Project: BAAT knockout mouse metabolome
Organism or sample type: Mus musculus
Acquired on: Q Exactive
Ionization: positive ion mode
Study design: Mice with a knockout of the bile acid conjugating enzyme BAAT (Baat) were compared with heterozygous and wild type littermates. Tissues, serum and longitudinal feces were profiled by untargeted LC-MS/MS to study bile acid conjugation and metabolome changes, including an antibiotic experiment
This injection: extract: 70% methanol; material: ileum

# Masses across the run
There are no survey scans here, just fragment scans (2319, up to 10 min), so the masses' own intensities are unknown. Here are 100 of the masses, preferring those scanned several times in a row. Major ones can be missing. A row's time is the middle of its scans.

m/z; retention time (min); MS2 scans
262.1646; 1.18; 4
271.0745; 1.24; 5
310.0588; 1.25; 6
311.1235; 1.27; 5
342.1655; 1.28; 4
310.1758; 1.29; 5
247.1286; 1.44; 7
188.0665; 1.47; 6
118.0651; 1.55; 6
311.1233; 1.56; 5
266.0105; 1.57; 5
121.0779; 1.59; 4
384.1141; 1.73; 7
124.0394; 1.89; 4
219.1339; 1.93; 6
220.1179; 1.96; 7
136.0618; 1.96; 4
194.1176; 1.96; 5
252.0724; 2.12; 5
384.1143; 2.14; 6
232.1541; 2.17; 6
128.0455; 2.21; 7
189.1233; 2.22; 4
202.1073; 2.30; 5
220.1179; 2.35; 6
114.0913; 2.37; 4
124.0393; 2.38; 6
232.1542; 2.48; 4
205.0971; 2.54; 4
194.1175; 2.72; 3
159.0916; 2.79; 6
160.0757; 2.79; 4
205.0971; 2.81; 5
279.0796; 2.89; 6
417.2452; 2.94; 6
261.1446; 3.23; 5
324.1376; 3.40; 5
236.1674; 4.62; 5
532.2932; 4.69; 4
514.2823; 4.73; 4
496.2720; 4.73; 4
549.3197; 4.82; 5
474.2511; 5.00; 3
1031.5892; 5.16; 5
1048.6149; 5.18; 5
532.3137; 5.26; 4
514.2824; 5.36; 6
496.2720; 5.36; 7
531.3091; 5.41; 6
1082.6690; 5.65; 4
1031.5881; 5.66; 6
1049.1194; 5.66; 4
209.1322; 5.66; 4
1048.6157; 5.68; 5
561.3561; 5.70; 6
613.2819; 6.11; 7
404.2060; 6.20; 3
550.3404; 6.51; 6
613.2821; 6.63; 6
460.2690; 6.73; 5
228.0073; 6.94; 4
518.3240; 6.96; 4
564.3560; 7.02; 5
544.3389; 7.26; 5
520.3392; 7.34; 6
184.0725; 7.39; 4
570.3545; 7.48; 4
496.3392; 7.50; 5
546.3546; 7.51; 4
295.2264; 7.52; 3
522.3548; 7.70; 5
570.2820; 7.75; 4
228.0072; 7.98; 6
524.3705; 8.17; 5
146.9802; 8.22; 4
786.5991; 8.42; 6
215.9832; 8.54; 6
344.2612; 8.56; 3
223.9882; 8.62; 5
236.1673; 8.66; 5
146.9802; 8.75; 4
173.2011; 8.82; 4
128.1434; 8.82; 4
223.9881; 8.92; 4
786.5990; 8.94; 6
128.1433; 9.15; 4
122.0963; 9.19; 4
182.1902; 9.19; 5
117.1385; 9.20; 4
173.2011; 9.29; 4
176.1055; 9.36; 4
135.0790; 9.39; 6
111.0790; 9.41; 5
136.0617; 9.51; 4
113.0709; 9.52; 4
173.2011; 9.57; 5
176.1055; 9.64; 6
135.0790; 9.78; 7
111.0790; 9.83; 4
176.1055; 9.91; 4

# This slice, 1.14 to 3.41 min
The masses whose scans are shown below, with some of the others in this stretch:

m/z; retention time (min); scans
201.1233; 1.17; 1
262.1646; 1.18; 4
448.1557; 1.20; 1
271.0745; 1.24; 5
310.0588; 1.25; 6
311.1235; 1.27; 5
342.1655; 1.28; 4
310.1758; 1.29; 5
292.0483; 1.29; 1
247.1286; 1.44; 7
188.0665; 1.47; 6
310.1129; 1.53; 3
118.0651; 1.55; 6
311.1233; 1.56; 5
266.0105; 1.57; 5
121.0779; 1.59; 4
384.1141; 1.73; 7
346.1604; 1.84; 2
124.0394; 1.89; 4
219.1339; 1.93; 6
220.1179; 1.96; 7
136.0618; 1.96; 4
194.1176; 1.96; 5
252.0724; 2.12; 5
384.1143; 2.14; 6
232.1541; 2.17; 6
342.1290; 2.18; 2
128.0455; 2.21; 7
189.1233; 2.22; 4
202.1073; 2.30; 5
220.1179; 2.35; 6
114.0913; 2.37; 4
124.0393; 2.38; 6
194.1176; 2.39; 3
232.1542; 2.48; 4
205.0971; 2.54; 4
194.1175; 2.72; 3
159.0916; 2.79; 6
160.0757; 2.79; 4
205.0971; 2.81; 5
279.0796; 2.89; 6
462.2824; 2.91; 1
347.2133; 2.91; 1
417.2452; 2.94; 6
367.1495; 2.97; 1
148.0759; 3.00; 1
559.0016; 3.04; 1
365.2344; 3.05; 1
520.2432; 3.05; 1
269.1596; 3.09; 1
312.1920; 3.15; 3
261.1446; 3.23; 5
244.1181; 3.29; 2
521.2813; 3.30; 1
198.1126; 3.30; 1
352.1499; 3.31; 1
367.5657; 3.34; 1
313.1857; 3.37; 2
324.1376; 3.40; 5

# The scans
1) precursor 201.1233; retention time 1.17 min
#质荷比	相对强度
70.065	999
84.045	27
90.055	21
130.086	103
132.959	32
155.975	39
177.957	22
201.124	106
The ion is C9H17N2O3+.
Peaks:
  70.065 C4H8N+
  130.086 C6H12NO2+
  201.124 precursor

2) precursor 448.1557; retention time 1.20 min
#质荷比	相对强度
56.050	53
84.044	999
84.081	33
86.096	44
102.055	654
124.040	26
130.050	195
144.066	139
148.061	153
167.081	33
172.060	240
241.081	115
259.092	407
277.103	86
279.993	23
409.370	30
C17H26N3O11+; most likely C17H25N3O11 as [M+H]+. No structure assigned. Class: Polypeptides.
Structure candidates for C17H25N3O11 [M+H]+, most likely first:
  CC(=O)NC(CCC(=O)O)C(=O)NC(CCC(=O)O)C(=O)NC(CCC(=O)O)C(=O)O (in silico): 0.20
  none of these: 0.80
Peaks:
  56.050 C3H6N+
  84.044 C4H6NO+
  86.096 C5H12N+
  102.055 C4H8NO2+
  130.050 C5H8NO3+
  144.066 C6H10NO3+
  148.061 C5H10NO4+
  172.060 C7H10NO4+
  259.092 C10H15N2O6+
  277.103 C10H17N2O7+

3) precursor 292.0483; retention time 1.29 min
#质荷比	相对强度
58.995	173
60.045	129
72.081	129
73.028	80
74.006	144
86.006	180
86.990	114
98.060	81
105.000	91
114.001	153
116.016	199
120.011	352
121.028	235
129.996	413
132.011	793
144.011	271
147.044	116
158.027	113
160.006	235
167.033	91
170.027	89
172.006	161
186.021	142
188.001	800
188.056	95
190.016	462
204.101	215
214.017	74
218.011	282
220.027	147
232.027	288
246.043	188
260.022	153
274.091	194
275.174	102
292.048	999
Tentative composition C10H14NO7S+. Class: Carboxylic acids and derivatives.
Peaks:
  58.995 C2H3S+
  60.045 C2H6NO+
  72.081 C4H10N+
  73.028 C3H5O2+
  74.006 C2H4NS+
  86.006 C3H4NS+
  86.990 C3H3OS+
  98.060 C5H8NO+
  105.000 C3H5O2S+
  114.001 C4H4NOS+
  116.016 C4H6NOS+
  120.011 C3H6NO2S+
  121.028 C7H5O2+
  129.996 C4H4NO2S+
  132.011 C4H6NO2S+
  144.011 C5H6NO2S+
  147.044 C9H7O2+
  158.027 C6H8NO2S+
  160.006 C5H6NO3S+
  167.033 C8H7O4+
  170.027 C7H8NO2S+
  172.006 C6H6NO3S+
  186.021 C7H8NO3S+
  188.001 C6H6NO4S+
  188.056 C7H10NO5+
  190.016 C6H8NO4S+
  214.017 C8H8NO4S+
  218.011 C7H8NO5S+
  220.027 C7H10NO5S+
  232.027 C8H10NO5S+
  246.043 C9H12NO5S+
  260.022 C9H10NO6S+
  292.048 precursor

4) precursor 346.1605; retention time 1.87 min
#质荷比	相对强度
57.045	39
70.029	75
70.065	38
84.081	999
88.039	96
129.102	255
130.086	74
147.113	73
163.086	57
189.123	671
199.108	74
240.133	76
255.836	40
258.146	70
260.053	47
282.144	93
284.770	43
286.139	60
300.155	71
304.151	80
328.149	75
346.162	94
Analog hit: N5-Acetyl-N2-gamma-L-glutamyl-L-ornithine | CC(=O)NCCCC(NC(=O)CCC(N)C(=O)O)C(=O)O | [M+H]+ | delta +42.0106 | +C2H2O. Formula C14H23N3O7, [M+H]+. The link is tentative.
Peaks:
  70.029 C3H4NO+
  70.065 C4H8N+
  84.081 C5H10N+
  88.039 C3H6NO2+
  129.102 C6H13N2O+
  130.086 C6H12NO2+
  147.113 C6H15N2O2+
  163.086 C9H11N2O+
  189.123 C8H17N2O3+
  199.108 C9H15N2O3+
  240.133 C11H18N3O3+
  282.144 C13H20N3O4+
  286.139 C12H20N3O5+
  300.155 C13H22N3O5+
  304.151 C12H22N3O6+
  328.149 C14H22N3O6+
  346.162 precursor

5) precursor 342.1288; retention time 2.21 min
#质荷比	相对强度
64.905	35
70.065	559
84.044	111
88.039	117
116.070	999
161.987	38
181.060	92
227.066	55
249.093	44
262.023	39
C14H20N3O7+; most likely C14H19N3O7 as [M+H]+. No structure assigned.
Structure candidates, most likely first:
  O=C(O)CC(NC(=O)C1CCC(=O)N1)C(=O)N1CCCC1C(=O)O as [M+H]+ (in silico): 0.21
  Glu-Asp-Pro, NC(CCC(=O)O)C(=O)NC(CC(=O)O)C(=O)N1CCCC1C(=O)O as [M+H-H2O]+: 0.03
  none of these: 0.76
Peaks:
  70.065 C4H8N+
  84.044 C4H6NO+
  88.039 C3H6NO2+
  116.070 C5H10NO2+
  181.060 C8H9N2O3+
  227.066 C9H11N2O5+

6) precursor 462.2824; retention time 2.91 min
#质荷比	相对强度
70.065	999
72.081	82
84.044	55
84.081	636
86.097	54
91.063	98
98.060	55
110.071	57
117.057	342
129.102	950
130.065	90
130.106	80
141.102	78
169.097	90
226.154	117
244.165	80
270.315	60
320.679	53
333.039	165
By mass alone: 141.102 C7H13N2O+, 130.065 C9H8N+, 129.102 C6H13N2O+, 110.071 C5H8N3+, 98.060 C5H8NO+, 86.097 C5H12N+, 84.081 C5H10N+, 84.044 C4H6NO+, 72.081 C4H10N+, 70.065 C4H8N+.

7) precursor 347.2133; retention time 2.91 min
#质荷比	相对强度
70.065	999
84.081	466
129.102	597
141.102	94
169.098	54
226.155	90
By mass alone: 141.102 C7H13N2O+, 129.102 C6H13N2O+, 84.081 C5H10N+, 70.065 C4H8N+.

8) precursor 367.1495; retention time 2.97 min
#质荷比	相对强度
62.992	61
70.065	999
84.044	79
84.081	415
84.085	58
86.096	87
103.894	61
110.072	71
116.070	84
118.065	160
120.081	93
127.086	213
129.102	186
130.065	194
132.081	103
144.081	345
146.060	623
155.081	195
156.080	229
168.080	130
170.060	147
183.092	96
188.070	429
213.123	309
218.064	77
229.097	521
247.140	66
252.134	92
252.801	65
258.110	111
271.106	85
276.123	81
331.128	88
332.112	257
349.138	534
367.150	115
Tentatively 1-beta-D-Glucopyranosyl-L-tryptophan, NC(Cc1cn(C2OC(CO)C(O)C(O)C2O)c2ccccc12)C(=O)O (C17H22N2O7, [M+H]+).
Structure candidates for C17H22N2O7 [M+H]+, most likely first:
  1-beta-D-Glucopyranosyl-L-tryptophan, NC(Cc1cn(C2OC(CO)C(O)C(O)C2O)c2ccccc12)C(=O)O: 0.55
  O=CC(NC(Cc1c[nH]c2ccccc12)C(=O)O)C(O)C(O)C(O)CO (in silico): 0.05
  NC(Cc1c[nH]c2ccccc12)C(=O)OC1C(O)OC(CO)C(O)C1O: 0.05
  none of these: 0.35
Peaks:
  70.065 C4H8N+
  84.044 C4H6NO+
  84.081 C5H10N+
  86.096 C5H12N+
  116.070 C5H10NO2+
  118.065 C8H8N+
  120.081 C8H10N+
  127.086 C6H11N2O+
  129.102 C6H13N2O+
  130.065 C9H8N+
  132.081 C9H10N+
  144.081 C10H10N+
  146.060 C9H8NO+
  155.081 C7H11N2O2+
  156.080 C11H10N+
  168.080 C12H10N+
  170.060 C11H8NO+
  183.092 C12H11N2+
  188.070 C11H10NO2+
  213.123 C10H17N2O3+
  229.097 C13H13N2O2+
  258.110 C12H18O6+•
  276.123 C15H18NO4+
  331.128 C17H19N2O5+
  332.112 C17H18NO6+
  349.138 C17H21N2O6+
  367.150 precursor

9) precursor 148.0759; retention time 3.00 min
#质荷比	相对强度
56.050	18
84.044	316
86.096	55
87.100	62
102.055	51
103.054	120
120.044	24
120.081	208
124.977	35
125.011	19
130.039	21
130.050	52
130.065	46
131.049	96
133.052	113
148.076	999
The ion is C9H10NO+.
Peaks:
  56.050 C3H6N+
  84.044 C4H6NO+
  103.054 C8H7+
  120.044 C7H6NO+
  120.081 C8H10N+
  130.065 C9H8N+
  131.049 C9H7O+
  133.052 C8H7NO+•
  148.076 precursor

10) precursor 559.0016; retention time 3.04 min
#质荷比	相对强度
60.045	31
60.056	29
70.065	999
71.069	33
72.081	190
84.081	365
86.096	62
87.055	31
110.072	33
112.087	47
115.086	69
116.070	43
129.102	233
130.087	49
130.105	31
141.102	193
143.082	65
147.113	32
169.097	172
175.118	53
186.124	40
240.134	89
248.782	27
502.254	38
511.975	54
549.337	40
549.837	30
By mass alone: 169.097 C8H13N2O2+, 143.082 C6H11N2O2+, 141.102 C7H13N2O+, 129.102 C6H13N2O+, 115.086 C5H11N2O+, 86.096 C5H12N+, 84.081 C5H10N+, 72.081 C4H10N+, 70.065 C4H8N+.

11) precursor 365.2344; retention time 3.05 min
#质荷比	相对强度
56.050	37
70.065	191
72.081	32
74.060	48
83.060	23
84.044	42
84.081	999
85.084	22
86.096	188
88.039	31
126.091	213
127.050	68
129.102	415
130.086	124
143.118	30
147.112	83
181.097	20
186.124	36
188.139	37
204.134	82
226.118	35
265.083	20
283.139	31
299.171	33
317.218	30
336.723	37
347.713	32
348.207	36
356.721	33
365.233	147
By mass alone: 147.112 C6H15N2O2+, 130.086 C6H12NO2+, 129.102 C6H13N2O+, 127.050 C5H7N2O2+, 126.091 C7H12NO+, 86.096 C5H12N+, 84.081 C5H10N+, 70.065 C4H8N+. Tentative formulas, best first: C21H34ClN2O+ 0.21; C22H29N4O+ 0.19.

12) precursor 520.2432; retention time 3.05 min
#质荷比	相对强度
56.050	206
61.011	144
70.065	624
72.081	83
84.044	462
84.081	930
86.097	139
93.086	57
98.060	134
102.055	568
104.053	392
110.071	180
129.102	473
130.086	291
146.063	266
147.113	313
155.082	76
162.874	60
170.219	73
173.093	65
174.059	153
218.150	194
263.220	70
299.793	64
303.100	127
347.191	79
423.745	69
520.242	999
C21H38N5O8S+; most likely C21H37N5O8S as [M+H]+. No structure assigned. Class: Polypeptides.
Structure candidates for C21H37N5O8S [M+H]+, most likely first:
  CSCCC(NC(C)=O)C(=O)NC(CCC(=O)O)C(=O)NC(C)C(=O)NC(CCCCN)C(=O)O (in silico): 0.22
  none of these: 0.78
Peaks:
  56.050 C3H6N+
  61.011 C2H5S+
  70.065 C4H8N+
  72.081 C4H10N+
  84.044 C4H6NO+
  84.081 C5H10N+
  86.097 C5H12N+
  98.060 C5H8NO+
  102.055 C4H8NO2+
  104.053 C4H10NS+
  110.071 C5H8N3+
  129.102 C6H13N2O+
  130.086 C6H12NO2+
  146.063 C6H12NOS+
  147.113 C6H15N2O2+
  155.082 C7H11N2O2+
  173.093 C7H13N2O3+
  174.059 C7H12NO2S+
  218.150 C9H20N3O3+
  303.100 C12H19N2O5S+
  520.242 precursor

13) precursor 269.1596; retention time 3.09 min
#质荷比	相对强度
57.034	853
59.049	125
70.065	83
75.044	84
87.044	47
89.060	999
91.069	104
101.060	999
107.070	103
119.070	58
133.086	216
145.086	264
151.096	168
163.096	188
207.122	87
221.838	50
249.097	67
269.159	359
C11H25O7+; most likely C11H24O7 as [M+H]+. No structure assigned. Class: Glycerolipids.
Structure candidates for C11H24O7 [M+H]+, most likely first:
  1,3-bis[2-(2-hydroxyethoxy)ethoxy]propan-2-ol, OCCOCCOCC(O)COCCOCCO: 0.15
  OCCOCCOCCOCC(O)COCCO (in silico): 0.08
  OCCOCCOCCOCCOCC(O)CO: 0.08
  2-[2-[1,3-bis(2-hydroxyethoxy)propan-2-yloxy]ethoxy]ethanol, OCCOCCOC(COCCO)COCCO: 0.04
  none of these: 0.65
Peaks:
  57.034 C3H5O+
  59.049 C3H7O+
  75.044 C3H7O2+
  87.044 C4H7O2+
  89.060 C4H9O2+
  101.060 C5H9O2+
  107.070 C4H11O3+
  119.070 C5H11O3+
  133.086 C6H13O3+
  145.086 C7H13O3+
  151.096 C6H15O4+
  163.096 C7H15O4+
  207.122 C9H19O5+
  269.159 precursor

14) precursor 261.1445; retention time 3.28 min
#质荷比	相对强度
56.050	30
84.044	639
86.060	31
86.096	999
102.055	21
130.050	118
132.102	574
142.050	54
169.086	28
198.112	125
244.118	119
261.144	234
Level 2: gamma-Glutamylleucine | C11H20N2O5 | [M+H]+ | CC(C)CC(NC(=O)CCC(N)C(=O)O)C(=O)O A positional isomer or stereoisomer could give the same spectrum. Belongs to Organic acids and derivatives / Carboxylic acids and derivatives.
Peaks:
  56.050 C3H6N+
  84.044 C4H6NO+
  86.060 C4H8NO+
  86.096 C5H12N+
  102.055 C4H8NO2+
  130.050 C5H8NO3+
  132.102 C6H14NO2+
  142.050 C6H8NO3+
  169.086 C9H13O3+
  198.112 C10H16NO3+
  244.118 C11H18NO5+
  261.144 precursor

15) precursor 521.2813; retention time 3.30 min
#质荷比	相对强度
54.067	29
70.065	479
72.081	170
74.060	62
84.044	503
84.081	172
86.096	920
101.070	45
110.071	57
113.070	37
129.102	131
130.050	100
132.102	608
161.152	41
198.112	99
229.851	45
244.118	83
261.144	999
Elutes with scan 14, and together they fit one molecule, C11H20N2O5, as [M+H]+ there and [2M+H]+ here. So this ion is probably C22H41N4O10+.
Peaks:
  70.065 C4H8N+
  72.081 C4H10N+
  74.060 C3H8NO+
  84.044 C4H6NO+
  84.081 C5H10N+
  86.096 C5H12N+
  101.070 C4H9N2O+
  110.071 C5H8N3+
  129.102 C6H13N2O+
  130.050 C5H8NO3+
  132.102 C6H14NO2+
  198.112 C10H16NO3+
  244.118 C11H18NO5+
  261.144 C11H21N2O5+

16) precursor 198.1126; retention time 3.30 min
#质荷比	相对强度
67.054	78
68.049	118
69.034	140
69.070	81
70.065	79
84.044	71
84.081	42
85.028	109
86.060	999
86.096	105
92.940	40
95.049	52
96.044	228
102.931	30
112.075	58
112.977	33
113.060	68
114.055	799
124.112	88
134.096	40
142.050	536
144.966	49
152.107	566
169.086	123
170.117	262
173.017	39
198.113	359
The ion is C10H16NO3+.
Peaks:
  67.054 C5H7+
  68.049 C4H6N+
  69.034 C4H5O+
  69.070 C5H9+
  70.065 C4H8N+
  84.044 C4H6NO+
  84.081 C5H10N+
  85.028 C4H5O2+
  86.060 C4H8NO+
  86.096 C5H12N+
  95.049 C6H7O+
  96.044 C5H6NO+
  112.075 C6H10NO+
  113.060 C6H9O2+
  114.055 C5H8NO2+
  124.112 C8H14N+
  134.096 C9H12N+
  142.050 C6H8NO3+
  152.107 C9H14NO+
  169.086 C9H13O3+
  170.117 C9H16NO2+
  198.113 precursor

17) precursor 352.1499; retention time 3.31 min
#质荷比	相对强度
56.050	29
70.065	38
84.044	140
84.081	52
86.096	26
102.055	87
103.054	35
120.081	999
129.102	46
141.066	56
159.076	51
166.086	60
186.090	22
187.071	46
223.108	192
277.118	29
C16H22N3O6+; most likely C16H21N3O6 as [M+H]+. No structure assigned. Class: Carboxylic acids and derivatives.
Structure candidates for C16H21N3O6 [M+H]+, most likely first:
  NC(CCC(=O)NC(Cc1ccccc1)C(=O)NCC(=O)O)C(=O)O (in silico): 0.20
  Glu-Phe-Gly, NC(CCC(=O)O)C(=O)NC(Cc1ccccc1)C(=O)NCC(=O)O: 0.04
  Gly-Phe-Glu, NCC(=O)NC(Cc1ccccc1)C(=O)NC(CCC(=O)O)C(=O)O: 0.03
  none of these: 0.73
Peaks:
  84.044 C4H6NO+
  84.081 C5H10N+
  102.055 C4H8NO2+
  120.081 C8H10N+
  129.102 C6H13N2O+
  141.066 C6H9N2O2+
  159.076 C6H11N2O3+
  166.086 C9H12NO2+
  187.071 C7H11N2O4+
  223.108 C11H15N2O3+

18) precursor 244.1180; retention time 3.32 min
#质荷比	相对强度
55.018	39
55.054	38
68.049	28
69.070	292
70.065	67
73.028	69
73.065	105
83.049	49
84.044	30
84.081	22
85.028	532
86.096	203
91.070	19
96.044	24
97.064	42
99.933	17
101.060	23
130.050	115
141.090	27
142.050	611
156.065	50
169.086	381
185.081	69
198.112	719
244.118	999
Appears at about the same time as scan 14, and the two masses fit one molecule, C11H20N2O5, as [M+H]+ there and [M+H-NH3]+ here. That would make the ion C11H18NO5+.
Structure candidates for C11H17NO5 [M+H]+, most likely first:
  CC(C)CC(C(=O)O)N1CC(C(=O)O)CC1=O: 0.37
  CCC(C)C(C(=O)O)N1CC(C(=O)O)CC1=O: 0.05
  none of these: 0.58
Peaks:
  55.018 C3H3O+
  55.054 C4H7+
  69.070 C5H9+
  70.065 C4H8N+
  73.028 C3H5O2+
  73.065 C4H9O+
  83.049 C5H7O+
  84.044 C4H6NO+
  85.028 C4H5O2+
  86.096 C5H12N+
  97.064 C6H9O+
  130.050 C5H8NO3+
  142.050 C6H8NO3+
  156.065 C7H10NO3+
  169.086 C9H13O3+
  185.081 C9H13O4+
  198.112 C10H16NO3+
  244.118 precursor

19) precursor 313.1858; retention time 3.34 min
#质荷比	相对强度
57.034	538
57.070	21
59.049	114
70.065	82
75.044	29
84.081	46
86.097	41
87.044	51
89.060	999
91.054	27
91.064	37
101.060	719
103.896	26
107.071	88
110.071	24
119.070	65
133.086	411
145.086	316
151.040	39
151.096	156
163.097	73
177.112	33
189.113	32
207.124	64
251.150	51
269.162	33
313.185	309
C13H29O8+; most likely C13H28O8 as [M+H]+. No structure assigned. Class: Glycerolipids.
Structure candidates for C13H28O8 [M+H]+, most likely first:
  OCCOCCOCCOCC(O)COCCOCCO (in silico): 0.13
  OCCOCCOCCOCC(CO)OCCOCCO: 0.08
  OCCOCCOCC(COCCO)OCCOCCO: 0.04
  pentaerythritol ethoxylate (3/4 EO/OH), OCCOCC(COCCO)(COCCO)COCCO: 0.03
  none of these: 0.72
Peaks:
  57.034 C3H5O+
  59.049 C3H7O+
  87.044 C4H7O2+
  89.060 C4H9O2+
  101.060 C5H9O2+
  107.071 C4H11O3+
  119.070 C5H11O3+
  133.086 C6H13O3+
  145.086 C7H13O3+
  151.096 C6H15O4+
  163.097 C7H15O4+
  251.150 C11H23O6+
  313.185 precursor

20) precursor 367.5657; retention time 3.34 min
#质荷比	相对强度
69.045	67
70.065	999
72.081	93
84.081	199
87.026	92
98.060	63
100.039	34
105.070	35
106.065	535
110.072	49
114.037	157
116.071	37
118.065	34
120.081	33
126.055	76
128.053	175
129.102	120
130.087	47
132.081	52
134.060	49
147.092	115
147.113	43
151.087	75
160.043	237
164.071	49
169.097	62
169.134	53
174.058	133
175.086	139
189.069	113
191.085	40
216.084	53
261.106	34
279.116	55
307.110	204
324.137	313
By mass alone: 147.092 C9H11N2+, 132.081 C9H10N+, 129.102 C6H13N2O+, 126.055 C6H8NO2+, 106.065 C7H8N+, 98.060 C5H8NO+, 84.081 C5H10N+, 72.081 C4H10N+, 70.065 C4H8N+, 69.045 C3H5N2+.

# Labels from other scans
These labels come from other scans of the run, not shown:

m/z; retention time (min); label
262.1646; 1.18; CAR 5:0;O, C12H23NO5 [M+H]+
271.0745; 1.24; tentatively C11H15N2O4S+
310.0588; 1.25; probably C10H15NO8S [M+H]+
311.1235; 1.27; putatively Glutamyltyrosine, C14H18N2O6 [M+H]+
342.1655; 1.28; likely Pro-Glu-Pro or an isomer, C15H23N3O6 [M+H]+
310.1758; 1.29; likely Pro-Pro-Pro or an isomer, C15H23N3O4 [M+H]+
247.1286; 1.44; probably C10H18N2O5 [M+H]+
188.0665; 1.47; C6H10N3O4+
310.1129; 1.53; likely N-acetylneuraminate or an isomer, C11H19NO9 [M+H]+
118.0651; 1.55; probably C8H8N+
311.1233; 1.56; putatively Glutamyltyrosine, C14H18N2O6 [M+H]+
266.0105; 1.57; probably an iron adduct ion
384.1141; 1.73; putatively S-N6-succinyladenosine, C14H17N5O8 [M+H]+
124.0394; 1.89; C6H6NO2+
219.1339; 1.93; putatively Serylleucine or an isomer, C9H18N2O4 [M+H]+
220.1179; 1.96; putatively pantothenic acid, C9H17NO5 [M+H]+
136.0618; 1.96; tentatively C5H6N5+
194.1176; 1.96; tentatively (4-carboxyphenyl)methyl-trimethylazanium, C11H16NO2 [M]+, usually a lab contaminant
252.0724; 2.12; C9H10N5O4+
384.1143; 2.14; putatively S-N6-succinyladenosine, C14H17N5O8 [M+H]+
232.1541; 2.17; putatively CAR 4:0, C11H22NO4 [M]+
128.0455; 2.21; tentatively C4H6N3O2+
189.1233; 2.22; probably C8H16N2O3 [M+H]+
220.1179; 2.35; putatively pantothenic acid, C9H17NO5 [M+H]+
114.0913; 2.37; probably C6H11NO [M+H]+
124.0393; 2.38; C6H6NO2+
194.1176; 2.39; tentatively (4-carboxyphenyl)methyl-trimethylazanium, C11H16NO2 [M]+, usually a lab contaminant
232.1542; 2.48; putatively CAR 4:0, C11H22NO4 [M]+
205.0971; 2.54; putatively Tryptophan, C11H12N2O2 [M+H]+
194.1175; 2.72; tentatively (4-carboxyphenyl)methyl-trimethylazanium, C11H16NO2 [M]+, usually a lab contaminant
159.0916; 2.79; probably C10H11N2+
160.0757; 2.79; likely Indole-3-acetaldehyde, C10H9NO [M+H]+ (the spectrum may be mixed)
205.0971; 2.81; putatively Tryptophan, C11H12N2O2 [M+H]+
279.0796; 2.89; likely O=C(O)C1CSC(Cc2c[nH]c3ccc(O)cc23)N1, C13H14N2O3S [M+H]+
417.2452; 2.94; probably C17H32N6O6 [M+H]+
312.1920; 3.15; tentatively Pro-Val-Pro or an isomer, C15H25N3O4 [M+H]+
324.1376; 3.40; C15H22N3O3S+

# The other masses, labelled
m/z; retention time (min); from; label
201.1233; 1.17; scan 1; C9H17N2O3+
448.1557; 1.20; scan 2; probably C17H25N3O11 [M+H]+
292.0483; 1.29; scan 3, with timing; probably [M+H-H2O]+ of the molecule that gives 310.0588 (C10H15NO8S)
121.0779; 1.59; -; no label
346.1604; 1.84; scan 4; probably C14H23N3O7 [M+H]+
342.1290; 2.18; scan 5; probably C14H19N3O7 [M+H]+
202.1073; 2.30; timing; probably [M+H-H2O]+ of the molecule that gives 220.1179 (putatively pantothenic acid)
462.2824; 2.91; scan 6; no label
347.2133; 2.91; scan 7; no label
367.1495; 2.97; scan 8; tentatively 1-beta-D-Glucopyranosyl-L-tryptophan, C17H22N2O7 [M+H]+
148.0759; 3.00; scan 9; C9H10NO+
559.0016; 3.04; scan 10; no label
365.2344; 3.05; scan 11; no label
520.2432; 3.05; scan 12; probably C21H37N5O8S [M+H]+
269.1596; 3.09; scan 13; probably C11H24O7 [M+H]+
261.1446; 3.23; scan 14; putatively gamma-Glutamylleucine or an isomer, C11H20N2O5 [M+H]+
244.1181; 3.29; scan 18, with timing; probably [M+H-NH3]+ of the molecule that gives 261.1446 (putatively gamma-Glutamylleucine or an isomer)
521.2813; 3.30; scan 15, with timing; probably [2M+H]+ of the molecule that gives 261.1446 (putatively gamma-Glutamylleucine or an isomer)
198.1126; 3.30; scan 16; C10H16NO3+
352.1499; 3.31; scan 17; probably C16H21N3O6 [M+H]+
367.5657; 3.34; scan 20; no label
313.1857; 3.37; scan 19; probably C13H28O8 [M+H]+

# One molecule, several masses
- At 1.25 min, 2 masses probably come from one molecule, C10H15NO8S: 310.0588 [M+H]+ and 292.0483 [M+H-H2O]+.
- At 2.35 min, 2 masses probably come from one molecule, putatively pantothenic acid (C9H17NO5): 220.1179 [M+H]+ and 202.1073 [M+H-H2O]+.
- At 3.23 min, 3 masses probably come from one molecule, putatively gamma-Glutamylleucine or an isomer (C11H20N2O5): 261.1446 [M+H]+, 521.2813 [2M+H]+ and 244.1181 [M+H-NH3]+.